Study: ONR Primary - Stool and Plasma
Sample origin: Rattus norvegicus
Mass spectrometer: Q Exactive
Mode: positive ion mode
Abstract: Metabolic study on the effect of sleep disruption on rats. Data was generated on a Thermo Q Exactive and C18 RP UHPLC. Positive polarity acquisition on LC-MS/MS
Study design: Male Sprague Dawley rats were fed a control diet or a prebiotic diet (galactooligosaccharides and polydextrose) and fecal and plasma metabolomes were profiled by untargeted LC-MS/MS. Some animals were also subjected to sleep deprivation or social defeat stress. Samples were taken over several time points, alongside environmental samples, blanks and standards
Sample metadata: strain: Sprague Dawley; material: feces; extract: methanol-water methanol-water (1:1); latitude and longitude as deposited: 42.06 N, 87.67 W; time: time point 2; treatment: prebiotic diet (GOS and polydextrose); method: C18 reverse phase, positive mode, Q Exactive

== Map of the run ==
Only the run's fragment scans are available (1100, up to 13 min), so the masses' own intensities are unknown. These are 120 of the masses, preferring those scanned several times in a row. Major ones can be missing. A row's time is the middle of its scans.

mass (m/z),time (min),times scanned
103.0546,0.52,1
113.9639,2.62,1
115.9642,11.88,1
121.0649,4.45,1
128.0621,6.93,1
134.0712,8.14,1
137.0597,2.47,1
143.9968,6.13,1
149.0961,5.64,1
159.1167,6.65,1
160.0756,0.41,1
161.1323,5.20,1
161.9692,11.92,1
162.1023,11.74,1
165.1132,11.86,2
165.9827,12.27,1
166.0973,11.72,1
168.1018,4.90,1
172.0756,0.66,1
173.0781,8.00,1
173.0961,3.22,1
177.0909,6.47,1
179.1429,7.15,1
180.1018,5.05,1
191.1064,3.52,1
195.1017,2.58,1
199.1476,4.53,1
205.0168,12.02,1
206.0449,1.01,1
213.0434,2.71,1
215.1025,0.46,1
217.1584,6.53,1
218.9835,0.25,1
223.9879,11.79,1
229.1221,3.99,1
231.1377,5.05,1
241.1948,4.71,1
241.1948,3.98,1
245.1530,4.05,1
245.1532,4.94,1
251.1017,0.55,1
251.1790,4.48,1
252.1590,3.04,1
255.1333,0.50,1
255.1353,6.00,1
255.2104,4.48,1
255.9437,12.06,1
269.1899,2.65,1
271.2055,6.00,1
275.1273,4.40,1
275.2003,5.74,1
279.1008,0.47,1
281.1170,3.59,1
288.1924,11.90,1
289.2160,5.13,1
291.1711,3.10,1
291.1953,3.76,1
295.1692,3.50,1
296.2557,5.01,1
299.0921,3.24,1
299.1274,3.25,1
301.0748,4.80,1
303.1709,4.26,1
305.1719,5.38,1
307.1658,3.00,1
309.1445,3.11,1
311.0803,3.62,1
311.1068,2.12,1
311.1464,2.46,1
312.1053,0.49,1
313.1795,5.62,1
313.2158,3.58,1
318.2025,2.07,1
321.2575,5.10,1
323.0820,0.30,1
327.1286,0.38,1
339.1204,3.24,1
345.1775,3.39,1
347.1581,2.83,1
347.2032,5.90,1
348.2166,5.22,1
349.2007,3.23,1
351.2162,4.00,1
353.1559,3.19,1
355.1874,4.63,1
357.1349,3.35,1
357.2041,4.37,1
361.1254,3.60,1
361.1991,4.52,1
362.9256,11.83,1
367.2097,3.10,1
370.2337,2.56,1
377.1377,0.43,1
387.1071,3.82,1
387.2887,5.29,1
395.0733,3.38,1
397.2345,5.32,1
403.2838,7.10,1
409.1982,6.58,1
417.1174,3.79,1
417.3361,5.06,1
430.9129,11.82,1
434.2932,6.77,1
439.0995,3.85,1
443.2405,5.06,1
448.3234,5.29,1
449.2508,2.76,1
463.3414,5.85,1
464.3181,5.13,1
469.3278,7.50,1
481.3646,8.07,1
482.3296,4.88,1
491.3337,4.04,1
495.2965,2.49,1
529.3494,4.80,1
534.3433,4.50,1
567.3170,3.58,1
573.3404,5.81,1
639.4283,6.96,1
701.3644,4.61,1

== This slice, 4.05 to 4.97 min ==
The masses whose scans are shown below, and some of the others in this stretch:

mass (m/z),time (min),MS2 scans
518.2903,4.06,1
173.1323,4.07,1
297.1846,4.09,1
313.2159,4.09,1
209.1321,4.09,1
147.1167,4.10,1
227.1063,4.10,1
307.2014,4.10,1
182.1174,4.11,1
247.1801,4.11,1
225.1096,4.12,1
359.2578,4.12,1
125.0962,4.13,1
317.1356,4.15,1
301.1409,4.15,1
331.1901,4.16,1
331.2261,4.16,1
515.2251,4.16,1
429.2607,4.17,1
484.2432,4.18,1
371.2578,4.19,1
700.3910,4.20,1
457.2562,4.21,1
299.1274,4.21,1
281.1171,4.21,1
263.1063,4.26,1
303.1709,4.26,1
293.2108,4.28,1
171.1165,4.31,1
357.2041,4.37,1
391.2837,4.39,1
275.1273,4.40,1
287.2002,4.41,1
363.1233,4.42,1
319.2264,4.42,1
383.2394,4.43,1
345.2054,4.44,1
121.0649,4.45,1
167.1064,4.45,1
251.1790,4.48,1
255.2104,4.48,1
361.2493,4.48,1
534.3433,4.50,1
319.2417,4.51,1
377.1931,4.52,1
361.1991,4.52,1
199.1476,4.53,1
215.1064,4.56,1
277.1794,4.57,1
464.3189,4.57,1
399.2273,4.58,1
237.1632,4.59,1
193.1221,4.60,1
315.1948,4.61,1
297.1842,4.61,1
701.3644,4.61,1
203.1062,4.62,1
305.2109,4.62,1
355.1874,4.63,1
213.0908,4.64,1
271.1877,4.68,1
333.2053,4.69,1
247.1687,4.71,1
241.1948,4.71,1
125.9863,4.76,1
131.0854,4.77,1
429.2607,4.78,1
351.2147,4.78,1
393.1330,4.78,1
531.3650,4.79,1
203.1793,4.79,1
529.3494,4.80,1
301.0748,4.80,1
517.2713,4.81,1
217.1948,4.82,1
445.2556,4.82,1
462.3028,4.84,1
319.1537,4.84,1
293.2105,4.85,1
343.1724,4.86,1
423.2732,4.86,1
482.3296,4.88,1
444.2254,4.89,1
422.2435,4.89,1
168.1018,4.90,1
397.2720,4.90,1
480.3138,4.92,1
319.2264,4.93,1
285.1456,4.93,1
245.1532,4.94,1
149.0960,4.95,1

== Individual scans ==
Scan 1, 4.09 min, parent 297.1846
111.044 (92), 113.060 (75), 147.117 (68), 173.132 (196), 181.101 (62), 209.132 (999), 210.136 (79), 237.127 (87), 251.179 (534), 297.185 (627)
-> Likely formula C20H24O2 ([M+H]+, ion C20H25O2+). Estimated probability 0.95.
Assigned peaks: 111.044: C6H7O2+; 113.060: C6H9O2+; 147.117: C11H15+; 173.132: C13H17+; 181.101: C14H13+; 209.132: C16H17+ (C4H8O2 lost); 237.127: C17H17O+ (C3H8O lost); 251.179: C19H23+ (CH2O2 lost); 297.185: precursor
Chance of each structure for C20H24O2 [M+H]+: CC(C)c1ccc2c(c1)CCC1C3=C(CCC21C)C(=O)OC3, p=44%; something else, p=56%

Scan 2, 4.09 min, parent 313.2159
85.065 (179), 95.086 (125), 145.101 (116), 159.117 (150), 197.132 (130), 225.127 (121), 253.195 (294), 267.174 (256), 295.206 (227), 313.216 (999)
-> The ion is C21H29O2+. Estimated probability 1.00.
Assigned peaks: 85.065: C5H9O+; 95.086: C7H11+; 145.101: C11H13+; 159.117: C12H15+; 197.132: C15H17+; 225.127: C16H17O+ (C5H12O lost); 253.195: C19H25+ (C2H4O2 lost); 267.174: C19H23O+ (C2H6O lost); 295.206: C21H27O+ (H2O lost); 313.216: precursor

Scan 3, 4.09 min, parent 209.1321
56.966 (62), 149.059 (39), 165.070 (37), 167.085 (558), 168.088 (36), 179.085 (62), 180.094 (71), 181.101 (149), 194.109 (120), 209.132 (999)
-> The ion is C16H17+. Estimated probability 0.99.
Assigned peaks: 165.070: C13H9+ (C3H8 lost); 167.085: C13H11+ (C3H6 lost); 179.085: C14H11+ (C2H6 lost); 180.094: C14H12+•; 181.101: C14H13+ (C2H4 lost); 194.109: C15H14+•; 209.132: precursor

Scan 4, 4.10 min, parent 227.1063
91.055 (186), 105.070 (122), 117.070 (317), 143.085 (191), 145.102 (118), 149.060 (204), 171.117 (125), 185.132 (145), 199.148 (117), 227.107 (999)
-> The ion is C15H15O2+. Estimated probability 0.98.
Assigned peaks: 91.055: C7H7+; 105.070: C8H9+; 117.070: C9H9+; 143.085: C11H11+ (C4H4O2 lost); 145.102: C11H13+ (C4H2O2 lost); 149.060: C9H9O2+ (C6H6 lost); 171.117: C13H15+ (C2O2 lost); 227.107: precursor

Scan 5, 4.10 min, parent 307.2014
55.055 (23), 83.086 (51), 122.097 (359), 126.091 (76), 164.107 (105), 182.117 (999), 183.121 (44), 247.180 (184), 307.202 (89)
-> Best ion formula, uncertain: C17H27N2O3+. Estimated probability 0.51.
Assigned peaks: 83.086: C6H11+; 122.097: C8H12N+; 126.091: C7H12NO+; 164.107: C10H14NO+; 182.117: C10H16NO2+; 247.180: C15H23N2O+ (C2H4O2 lost); 307.202: precursor

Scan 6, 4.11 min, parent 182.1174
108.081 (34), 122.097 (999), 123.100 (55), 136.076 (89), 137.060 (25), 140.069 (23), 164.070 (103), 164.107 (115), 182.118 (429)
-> The ion is C10H16NO2+. Estimated probability 1.00.
Assigned peaks: 122.097: C8H12N+ (C2H4O2 lost); 136.076: C8H10NO+ (C2H6O lost); 164.107: C10H14NO+ (H2O lost); 182.118: precursor

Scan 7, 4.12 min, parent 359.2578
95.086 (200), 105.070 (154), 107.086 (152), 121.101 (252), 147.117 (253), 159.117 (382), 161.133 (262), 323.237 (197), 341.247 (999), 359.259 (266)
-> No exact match. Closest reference: Muricholic acid, CC(CCC(=O)O)C1CCC2C3C(O)C(O)C4CC(O)CCC4(C)C3CCC12C ([M+H-2H2O]+ 373.2737), shifted by -14.0157 (-CH2). That gives C23H35O3+. The formula is firmer than the structure.
Assigned peaks: 95.086: C7H11+; 105.070: C8H9+; 107.086: C8H11+; 121.101: C9H13+; 147.117: C11H15+; 159.117: C12H15+; 161.133: C12H17+; 323.237: C23H31O+ (2 H2O lost); 341.247: C23H33O2+ (H2O lost); 359.259: precursor

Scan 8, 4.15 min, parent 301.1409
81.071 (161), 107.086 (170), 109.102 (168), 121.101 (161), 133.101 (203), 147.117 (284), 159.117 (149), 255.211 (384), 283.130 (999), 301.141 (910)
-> Likely formula C16H22O4 ([M+Na]+, ion C16H22NaO4+). Estimated probability 0.97.
Assigned peaks: 81.071: C6H9+; 107.086: C8H11+; 109.102: C8H13+; 121.101: C9H13+; 133.101: C10H13+; 147.117: C11H15+; 159.117: C12H15+; 283.130: C16H20NaO3+ (H2O lost); 301.141: precursor

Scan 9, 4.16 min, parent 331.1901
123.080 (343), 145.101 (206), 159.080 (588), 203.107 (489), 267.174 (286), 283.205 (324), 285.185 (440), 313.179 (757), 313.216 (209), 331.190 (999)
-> The ion is C20H27O4+. Estimated probability 0.99.
Assigned peaks: 123.080: C8H11O+; 145.101: C11H13+; 159.080: C11H11O+; 203.107: C13H15O2+; 267.174: C19H23O+ (CH2O2 + H2O lost); 285.185: C19H25O2+ (CH2O2 lost); 313.179: C20H25O3+ (H2O lost); 331.190: precursor

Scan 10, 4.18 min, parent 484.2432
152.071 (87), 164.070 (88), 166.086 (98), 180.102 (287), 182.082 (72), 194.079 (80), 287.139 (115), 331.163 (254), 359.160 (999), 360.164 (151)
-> Likely formula C26H33N3O6 ([M+H]+, ion C26H34N3O6+). Estimated probability 0.91.
Assigned peaks: 152.071: C8H10NO2+; 164.070: C9H10NO2+; 166.086: C9H12NO2+; 180.102: C10H14NO2+; 182.082: C9H12NO3+; 287.139: C16H19N2O3+; 359.160: C19H23N2O5+

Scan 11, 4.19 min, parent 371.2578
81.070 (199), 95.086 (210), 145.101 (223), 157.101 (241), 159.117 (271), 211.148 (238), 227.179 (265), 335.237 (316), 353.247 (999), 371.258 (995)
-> The ion is C24H35O3+. Estimated probability 1.00. Class: Steroids and steroid derivatives.
Assigned peaks: 81.070: C6H9+; 95.086: C7H11+; 145.101: C11H13+; 157.101: C12H13+; 159.117: C12H15+; 211.148: C16H19+; 227.179: C17H23+; 335.237: C24H31O+ (2 H2O lost); 353.247: C24H33O2+ (H2O lost); 371.258: precursor

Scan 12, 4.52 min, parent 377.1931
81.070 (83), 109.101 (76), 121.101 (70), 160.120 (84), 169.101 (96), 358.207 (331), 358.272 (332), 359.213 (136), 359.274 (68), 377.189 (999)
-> Small ions: 169.101 C13H13+, 121.101 C9H13+, 109.101 C8H13+, 81.070 C6H9+.

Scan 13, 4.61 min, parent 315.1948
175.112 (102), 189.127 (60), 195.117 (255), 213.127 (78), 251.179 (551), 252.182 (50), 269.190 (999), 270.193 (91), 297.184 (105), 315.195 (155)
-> The ion is C20H27O3+. Estimated probability 1.00.
Assigned peaks: 175.112: C12H15O+; 189.127: C13H17O+; 195.117: C15H15+; 213.127: C15H17O+; 251.179: C19H23+ (CH2O2 + H2O lost); 269.190: C19H25O+ (CH2O2 lost); 297.184: C20H25O2+ (H2O lost); 315.195: precursor

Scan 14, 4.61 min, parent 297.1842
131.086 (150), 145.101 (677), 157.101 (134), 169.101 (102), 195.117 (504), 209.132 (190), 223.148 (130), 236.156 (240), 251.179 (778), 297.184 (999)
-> The ion is C20H25O2+. Estimated probability 1.00.
Assigned peaks: 131.086: C10H11+; 145.101: C11H13+; 157.101: C12H13+; 169.101: C13H13+; 195.117: C15H15+; 209.132: C16H17+ (C4H8O2 lost); 223.148: C17H19+ (C3H6O2 lost); 236.156: C18H20+•; 251.179: C19H23+ (CH2O2 lost); 297.184: precursor

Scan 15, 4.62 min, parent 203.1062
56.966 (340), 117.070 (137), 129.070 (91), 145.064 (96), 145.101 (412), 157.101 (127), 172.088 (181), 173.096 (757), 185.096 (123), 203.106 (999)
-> The ion is C13H15O2+. Estimated probability 0.98.
Assigned peaks: 117.070: C9H9+ (C4H6O2 lost); 129.070: C10H9+ (C3H6O2 lost); 145.064: C10H9O+ (C3H6O lost); 145.101: C11H13+ (C2H2O2 lost); 157.101: C12H13+ (CH2O2 lost); 172.088: C12H12O+•; 173.096: C12H13O+ (CH2O lost); 185.096: C13H13O+ (H2O lost); 203.106: precursor

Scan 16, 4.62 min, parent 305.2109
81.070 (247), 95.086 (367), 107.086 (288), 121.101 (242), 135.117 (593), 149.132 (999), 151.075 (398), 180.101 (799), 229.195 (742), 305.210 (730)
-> The ion is C19H29O3+. Estimated probability 1.00.
Assigned peaks: 81.070: C6H9+; 95.086: C7H11+; 107.086: C8H11+; 121.101: C9H13+; 135.117: C10H15+; 149.132: C11H17+; 151.075: C9H11O2+; 229.195: C17H25+ (C2H4O3 lost); 305.210: precursor

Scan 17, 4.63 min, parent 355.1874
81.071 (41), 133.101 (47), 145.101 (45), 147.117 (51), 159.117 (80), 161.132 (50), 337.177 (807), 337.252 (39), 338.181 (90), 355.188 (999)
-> Likely formula C20H28O4 ([M+Na]+, ion C20H28NaO4+). Estimated probability 0.96. Class: Prenol lipids.
Assigned peaks: 81.071: C6H9+; 133.101: C10H13+; 145.101: C11H13+; 147.117: C11H15+; 159.117: C12H15+; 161.132: C12H17+; 337.177: C20H26NaO3+ (H2O lost); 355.188: precursor

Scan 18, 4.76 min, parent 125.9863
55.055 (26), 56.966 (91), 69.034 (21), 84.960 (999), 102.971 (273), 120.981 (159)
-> Probably not a sample metabolite as such: calcium adduct ion, CaC3H4NO2+. Estimated probability 0.65.

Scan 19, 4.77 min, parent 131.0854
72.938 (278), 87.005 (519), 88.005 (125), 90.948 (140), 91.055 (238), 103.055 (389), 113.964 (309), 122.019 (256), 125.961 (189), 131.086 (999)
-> Best ion formula, uncertain: C10H11+. Some main peaks are unassigned, so the spectrum may be mixed.

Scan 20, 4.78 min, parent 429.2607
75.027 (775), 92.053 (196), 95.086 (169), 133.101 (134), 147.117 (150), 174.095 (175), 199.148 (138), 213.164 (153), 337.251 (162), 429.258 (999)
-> Small ions: 147.117 C11H15+, 133.101 C10H13+, 95.086 C7H11+. Formula candidates: C30H37S+, score 0.19; C22H41N2O2S2+, score 0.12.

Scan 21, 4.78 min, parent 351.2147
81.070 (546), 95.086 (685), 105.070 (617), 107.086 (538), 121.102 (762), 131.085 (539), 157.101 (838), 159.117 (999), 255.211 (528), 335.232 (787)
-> Best ion formula, uncertain: C20H31O5+. Estimated probability 0.64.
Assigned peaks: 81.070: C6H9+; 95.086: C7H11+; 105.070: C8H9+; 107.086: C8H11+; 121.102: C9H13+; 131.085: C10H11+; 157.101: C12H13+; 159.117: C12H15+; 255.211: C19H27+ (CH4O5 lost)

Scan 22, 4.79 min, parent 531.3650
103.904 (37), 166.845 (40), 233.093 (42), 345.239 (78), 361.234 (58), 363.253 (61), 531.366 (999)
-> Best ion formula, uncertain: C30H52NaO6+. Estimated probability 0.82.
Assigned peaks: 361.234: C20H34NaO4+; 363.253: C22H35O4+; 531.366: precursor
Chance of each structure for C30H52O6 [M+Na]+: CC(C)=CCCC(C)(O)C1CCC(C)(C2CCC(C3(C)CCC(C4(C)CCC(C(C)(C)O)O4)O3)O2)O1, p=14%; something else, p=86%

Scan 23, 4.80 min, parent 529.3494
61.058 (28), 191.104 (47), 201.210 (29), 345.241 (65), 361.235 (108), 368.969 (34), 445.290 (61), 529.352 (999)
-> Likely formula C30H50O6 ([M+Na]+, ion C30H50NaO6+). Estimated probability 0.84.
Assigned peaks: 191.104: C10H16NaO2+; 345.241: C20H34NaO3+; 361.235: C20H34NaO4+; 529.352: precursor

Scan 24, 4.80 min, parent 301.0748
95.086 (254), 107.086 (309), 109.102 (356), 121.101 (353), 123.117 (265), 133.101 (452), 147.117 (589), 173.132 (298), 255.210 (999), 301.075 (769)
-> Best ion formula, uncertain: C18H15NaOP+. Another ion of the same compound would help confirm this.

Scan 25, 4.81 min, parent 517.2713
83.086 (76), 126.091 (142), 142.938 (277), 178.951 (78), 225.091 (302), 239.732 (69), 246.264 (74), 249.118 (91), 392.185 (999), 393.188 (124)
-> Small ions: 126.091 C7H12NO+, 83.086 C6H11+.

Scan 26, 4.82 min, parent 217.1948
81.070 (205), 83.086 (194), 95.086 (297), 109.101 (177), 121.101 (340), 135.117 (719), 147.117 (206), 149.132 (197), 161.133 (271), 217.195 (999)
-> The ion is C16H25+. This scan alone may not settle the call. Estimated probability 0.98.
Assigned peaks: 81.070: C6H9+; 83.086: C6H11+; 95.086: C7H11+; 109.101: C8H13+; 121.101: C9H13+ (C7H12 lost); 135.117: C10H15+ (C6H10 lost); 147.117: C11H15+ (C5H10 lost); 149.132: C11H17+ (C5H8 lost); 161.133: C12H17+ (C4H8 lost); 217.195: precursor

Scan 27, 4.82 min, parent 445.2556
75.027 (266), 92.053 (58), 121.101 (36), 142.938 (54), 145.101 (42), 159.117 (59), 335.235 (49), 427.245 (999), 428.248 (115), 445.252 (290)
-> Likely formula C24H38O6 ([M+Na]+, ion C24H38NaO6+). Estimated probability 0.88.
Assigned peaks: 145.101: C11H13+; 159.117: C12H15+; 335.235: C22H32NaO+; 427.245: C24H36NaO5+ (H2O lost); 445.252: precursor

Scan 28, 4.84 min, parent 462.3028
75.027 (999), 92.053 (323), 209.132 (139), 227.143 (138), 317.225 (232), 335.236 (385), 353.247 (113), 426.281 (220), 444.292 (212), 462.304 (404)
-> Tentatively CSCCNC(=O)CCC(C)C1CCC2C3C(=O)CC4CC(O)CCC4(C)C3CC(O)C12C (C27H45NO4S, [M+H-H2O]+). Estimated probability 0.56.
Assigned peaks: 75.027: C3H7S+; 92.053: C3H10NS+; 209.132: C16H17+; 227.143: C16H19O+; 317.225: C24H29+; 335.236: C24H31O+; 353.247: C24H33O2+; 444.292: C27H42NO2S+ (H2O lost); 462.304: precursor
Chance of each structure for C27H45NO4S [M+H-H2O]+: CSCCNC(=O)CCC(C)C1CCC2C3C(=O)CC4CC(O)CCC4(C)C3CC(O)C12C, p=56%; something else, p=44%

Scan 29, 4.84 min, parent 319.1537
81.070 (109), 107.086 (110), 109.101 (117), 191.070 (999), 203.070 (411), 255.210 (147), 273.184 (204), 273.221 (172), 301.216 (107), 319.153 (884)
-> Likely formula C18H22O5 ([M+H]+, ion C18H23O5+). Estimated probability 0.76.
Assigned peaks: 81.070: C6H9+; 107.086: C8H11+; 109.101: C8H13+; 191.070: C11H11O3+; 203.070: C12H11O3+; 319.153: precursor

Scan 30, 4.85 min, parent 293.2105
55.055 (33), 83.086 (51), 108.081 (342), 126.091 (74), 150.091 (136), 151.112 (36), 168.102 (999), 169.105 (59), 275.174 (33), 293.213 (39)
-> The ion is C18H29O3+. Some main peaks are unassigned, so the spectrum may be mixed.

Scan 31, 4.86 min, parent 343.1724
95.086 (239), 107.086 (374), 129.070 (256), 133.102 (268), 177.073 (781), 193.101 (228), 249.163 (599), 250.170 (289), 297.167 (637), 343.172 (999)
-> Best ion formula, uncertain: C21H27O2S+. Estimated probability 0.58.
Assigned peaks: 95.086: C7H11+; 107.086: C8H11+; 129.070: C10H9+; 133.102: C10H13+; 177.073: C11H13S+; 193.101: C15H13+; 249.163: C19H21+ (C2H6O2S lost); 297.167: C20H25S+ (CH2O2 lost); 343.172: precursor

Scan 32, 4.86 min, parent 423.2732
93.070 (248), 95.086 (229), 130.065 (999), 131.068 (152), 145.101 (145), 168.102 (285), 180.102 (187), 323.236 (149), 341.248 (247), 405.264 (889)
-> Comes out with scan 27, and the two masses fit one molecule, C24H38O6, as [M+Na]+ there and [M+H]+ here. The ion is then C24H39O6+.
Assigned peaks: 93.070: C7H9+; 95.086: C7H11+; 145.101: C11H13+; 323.236: C23H31O+; 341.248: C23H33O2+; 405.264: C24H37O5+ (H2O lost)

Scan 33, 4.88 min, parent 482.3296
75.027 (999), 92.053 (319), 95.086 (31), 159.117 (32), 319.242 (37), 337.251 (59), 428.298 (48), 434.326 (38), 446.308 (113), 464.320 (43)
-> Tentatively CSCCNC(=O)CCC(C)C1CCC2C3C(O)C(O)C4CC(O)CCC4(C)C3CCC12C (C27H47NO4S, [M+H]+). Estimated probability 0.58.
Assigned peaks: 75.027: C3H7S+; 92.053: C3H10NS+; 337.251: C24H33O+; 428.298: C27H42NOS+ (3 H2O lost); 446.308: C27H44NO2S+ (2 H2O lost); 464.320: C27H46NO3S+ (H2O lost)
Chance of each structure for C27H47NO4S [M+H]+: CSCCNC(=O)CCC(C)C1CCC2C3C(O)C(O)C4CC(O)CCC4(C)C3CCC12C, p=58%; CSCCNC(=O)CCC(C)C1CCC2C3C(O)CC4CC(O)CCC4(C)C3CC(O)C12C, p=17%; something else, p=25%

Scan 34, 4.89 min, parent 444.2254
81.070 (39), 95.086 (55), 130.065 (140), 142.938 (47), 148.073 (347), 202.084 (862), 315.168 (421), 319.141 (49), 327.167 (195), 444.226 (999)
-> Best ion formula, uncertain: C25H31N3NaO3+. Estimated probability 0.89.
Assigned peaks: 81.070: C6H9+; 95.086: C7H11+; 130.065: C9H8N+; 148.073: C7H11NNaO+; 202.084: C10H13NNaO2+; 315.168: C16H24N2NaO3+; 319.141: C18H20N2NaO2+; 327.167: C17H24N2NaO3+; 444.226: precursor

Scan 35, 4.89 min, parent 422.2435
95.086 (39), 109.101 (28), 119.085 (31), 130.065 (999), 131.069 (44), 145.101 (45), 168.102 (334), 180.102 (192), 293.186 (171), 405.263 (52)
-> Likely formula C25H31N3O3 ([M+H]+, ion C25H32N3O3+). Estimated probability 0.88.
Assigned peaks: 130.065: C9H8N+; 145.101: C11H13+; 168.102: C9H14NO2+; 180.102: C10H14NO2+; 293.186: C16H25N2O3+

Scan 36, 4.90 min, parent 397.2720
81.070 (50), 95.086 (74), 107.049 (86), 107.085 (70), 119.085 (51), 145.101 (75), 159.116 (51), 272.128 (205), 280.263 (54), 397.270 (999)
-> Best ion formula, uncertain: C24H38NaO3+. This scan alone may not settle the call. Estimated probability 0.66.
Assigned peaks: 81.070: C6H9+; 95.086: C7H11+; 107.049: C7H7O+; 107.085: C8H11+; 119.085: C9H11+; 145.101: C11H13+; 159.116: C12H15+; 397.270: precursor

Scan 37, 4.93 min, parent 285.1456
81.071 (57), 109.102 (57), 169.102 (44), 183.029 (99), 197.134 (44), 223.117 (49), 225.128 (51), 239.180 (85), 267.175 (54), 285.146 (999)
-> Best ion formula, uncertain: C16H22NaO3+. This scan alone may not settle the call. Estimated probability 0.69.
Assigned peaks: 81.071: C6H9+; 109.102: C8H13+; 169.102: C13H13+; 225.128: C16H17O+; 285.146: precursor
Chance of each structure for C16H22O3 [M+Na]+: fencibutirol, CCC(C(=O)O)C1(O)CCC(c2ccccc2)CC1, p=20%; something else, p=80%

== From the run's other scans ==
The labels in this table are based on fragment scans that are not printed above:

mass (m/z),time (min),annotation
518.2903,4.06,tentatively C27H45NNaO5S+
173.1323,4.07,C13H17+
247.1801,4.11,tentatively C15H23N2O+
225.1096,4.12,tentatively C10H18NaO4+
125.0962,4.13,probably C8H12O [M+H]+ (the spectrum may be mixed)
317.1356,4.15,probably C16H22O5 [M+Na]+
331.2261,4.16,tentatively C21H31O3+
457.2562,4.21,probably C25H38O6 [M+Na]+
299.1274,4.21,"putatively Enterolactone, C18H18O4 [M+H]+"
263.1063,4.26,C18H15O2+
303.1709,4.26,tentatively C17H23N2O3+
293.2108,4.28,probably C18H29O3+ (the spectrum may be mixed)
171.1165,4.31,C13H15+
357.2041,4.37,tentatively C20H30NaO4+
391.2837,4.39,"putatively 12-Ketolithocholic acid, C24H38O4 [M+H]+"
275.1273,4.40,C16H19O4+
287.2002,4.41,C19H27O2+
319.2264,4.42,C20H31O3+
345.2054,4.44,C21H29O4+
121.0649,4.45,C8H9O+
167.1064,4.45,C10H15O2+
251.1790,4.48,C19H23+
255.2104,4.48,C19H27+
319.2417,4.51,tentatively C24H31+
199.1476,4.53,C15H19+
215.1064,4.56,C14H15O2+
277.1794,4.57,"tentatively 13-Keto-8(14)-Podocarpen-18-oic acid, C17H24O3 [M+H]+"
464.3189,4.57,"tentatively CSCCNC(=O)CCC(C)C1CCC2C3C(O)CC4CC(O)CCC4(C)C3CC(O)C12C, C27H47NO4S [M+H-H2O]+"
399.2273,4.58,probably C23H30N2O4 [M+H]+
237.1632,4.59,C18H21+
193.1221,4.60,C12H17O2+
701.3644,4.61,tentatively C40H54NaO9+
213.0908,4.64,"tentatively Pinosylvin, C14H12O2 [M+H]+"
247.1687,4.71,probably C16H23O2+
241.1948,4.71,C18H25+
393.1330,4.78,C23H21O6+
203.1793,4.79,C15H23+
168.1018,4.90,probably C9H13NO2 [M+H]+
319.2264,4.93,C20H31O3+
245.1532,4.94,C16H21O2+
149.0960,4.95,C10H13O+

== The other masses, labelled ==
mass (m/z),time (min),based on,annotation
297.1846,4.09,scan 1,probably C20H24O2 [M+H]+
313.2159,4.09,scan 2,C21H29O2+
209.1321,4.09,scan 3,C16H17+
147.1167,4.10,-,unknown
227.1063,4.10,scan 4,C15H15O2+
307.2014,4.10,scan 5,tentatively C17H27N2O3+
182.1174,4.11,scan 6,C10H16NO2+
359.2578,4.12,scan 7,C23H35O3+
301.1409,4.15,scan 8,probably C16H22O4 [M+Na]+
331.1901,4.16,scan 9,C20H27O4+
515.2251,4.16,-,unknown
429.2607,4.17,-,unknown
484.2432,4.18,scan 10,probably C26H33N3O6 [M+H]+
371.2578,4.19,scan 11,C24H35O3+
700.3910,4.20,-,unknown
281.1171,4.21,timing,probably [M+H-H2O]+ of the molecule that gives 299.1274 (putatively Enterolactone)
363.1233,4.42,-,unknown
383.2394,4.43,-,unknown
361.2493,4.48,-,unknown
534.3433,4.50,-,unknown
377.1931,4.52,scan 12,unknown
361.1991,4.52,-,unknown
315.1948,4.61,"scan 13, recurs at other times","C20H27O3+ (perhaps background, or a peak's tail)"
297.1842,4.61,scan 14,C20H25O2+
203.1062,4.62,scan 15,C13H15O2+
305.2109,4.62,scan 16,C19H29O3+
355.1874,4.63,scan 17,probably C20H28O4 [M+Na]+
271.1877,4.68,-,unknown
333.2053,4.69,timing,probably [M+H]+ of the molecule that gives 355.1874 (C20H28O4)
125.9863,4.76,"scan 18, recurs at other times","probably a calcium adduct ion (perhaps background, or a peak's tail)"
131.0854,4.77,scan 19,tentatively C10H11+ (the spectrum may be mixed)
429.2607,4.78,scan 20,unknown
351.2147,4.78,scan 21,tentatively C20H31O5+
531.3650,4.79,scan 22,tentatively C30H52NaO6+
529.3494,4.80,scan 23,probably C30H50O6 [M+Na]+
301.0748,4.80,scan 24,tentatively C18H15NaOP+
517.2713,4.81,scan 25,unknown
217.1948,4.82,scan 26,probably C16H25+
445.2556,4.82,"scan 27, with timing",probably [M+Na]+ of the molecule that gives 423.2732 (C24H38O6)
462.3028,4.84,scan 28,"tentatively CSCCNC(=O)CCC(C)C1CCC2C3C(=O)CC4CC(O)CCC4(C)C3CC(O)C12C, C27H45NO4S [M+H-H2O]+"
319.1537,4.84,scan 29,probably C18H22O5 [M+H]+
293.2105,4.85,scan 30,probably C18H29O3+ (the spectrum may be mixed)
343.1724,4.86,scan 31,tentatively C21H27O2S+
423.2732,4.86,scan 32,probably C24H38O6 [M+H]+
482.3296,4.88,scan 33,"tentatively CSCCNC(=O)CCC(C)C1CCC2C3C(O)C(O)C4CC(O)CCC4(C)C3CCC12C, C27H47NO4S [M+H]+"
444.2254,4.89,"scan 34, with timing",probably [M+Na]+ of the molecule that gives 422.2435 (C25H31N3O3)
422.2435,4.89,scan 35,probably C25H31N3O3 [M+H]+
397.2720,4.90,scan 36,tentatively C24H38NaO3+
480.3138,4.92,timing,probably [M+H]+ of the molecule that gives 462.3028 (C27H45NO4S)
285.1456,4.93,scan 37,tentatively C16H22NaO3+

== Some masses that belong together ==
- At 4.21 min, 2 masses probably come from one molecule, putatively Enterolactone (C18H18O4): 299.1274 [M+H]+ and 281.1171 [M+H-H2O]+.
- At 4.63 min, 2 masses probably come from one molecule, C20H28O4: 355.1874 [M+Na]+ and 333.2053 [M+H]+.
- At 4.84 min, 2 masses probably come from one molecule, tentatively CSCCNC(=O)CCC(C)C1CCC2C3C(=O)CC4CC(O)CCC4(C)C3CC(O)C12C (C27H45NO4S): 462.3028 [M+H-H2O]+ and 480.3138 [M+H]+.
- At 4.86 min, 2 masses probably come from one molecule, C24H38O6: 423.2732 [M+H]+ and 445.2556 [M+Na]+.
- At 4.89 min, 2 masses probably come from one molecule, C25H31N3O3: 422.2435 [M+H]+ and 444.2254 [M+Na]+.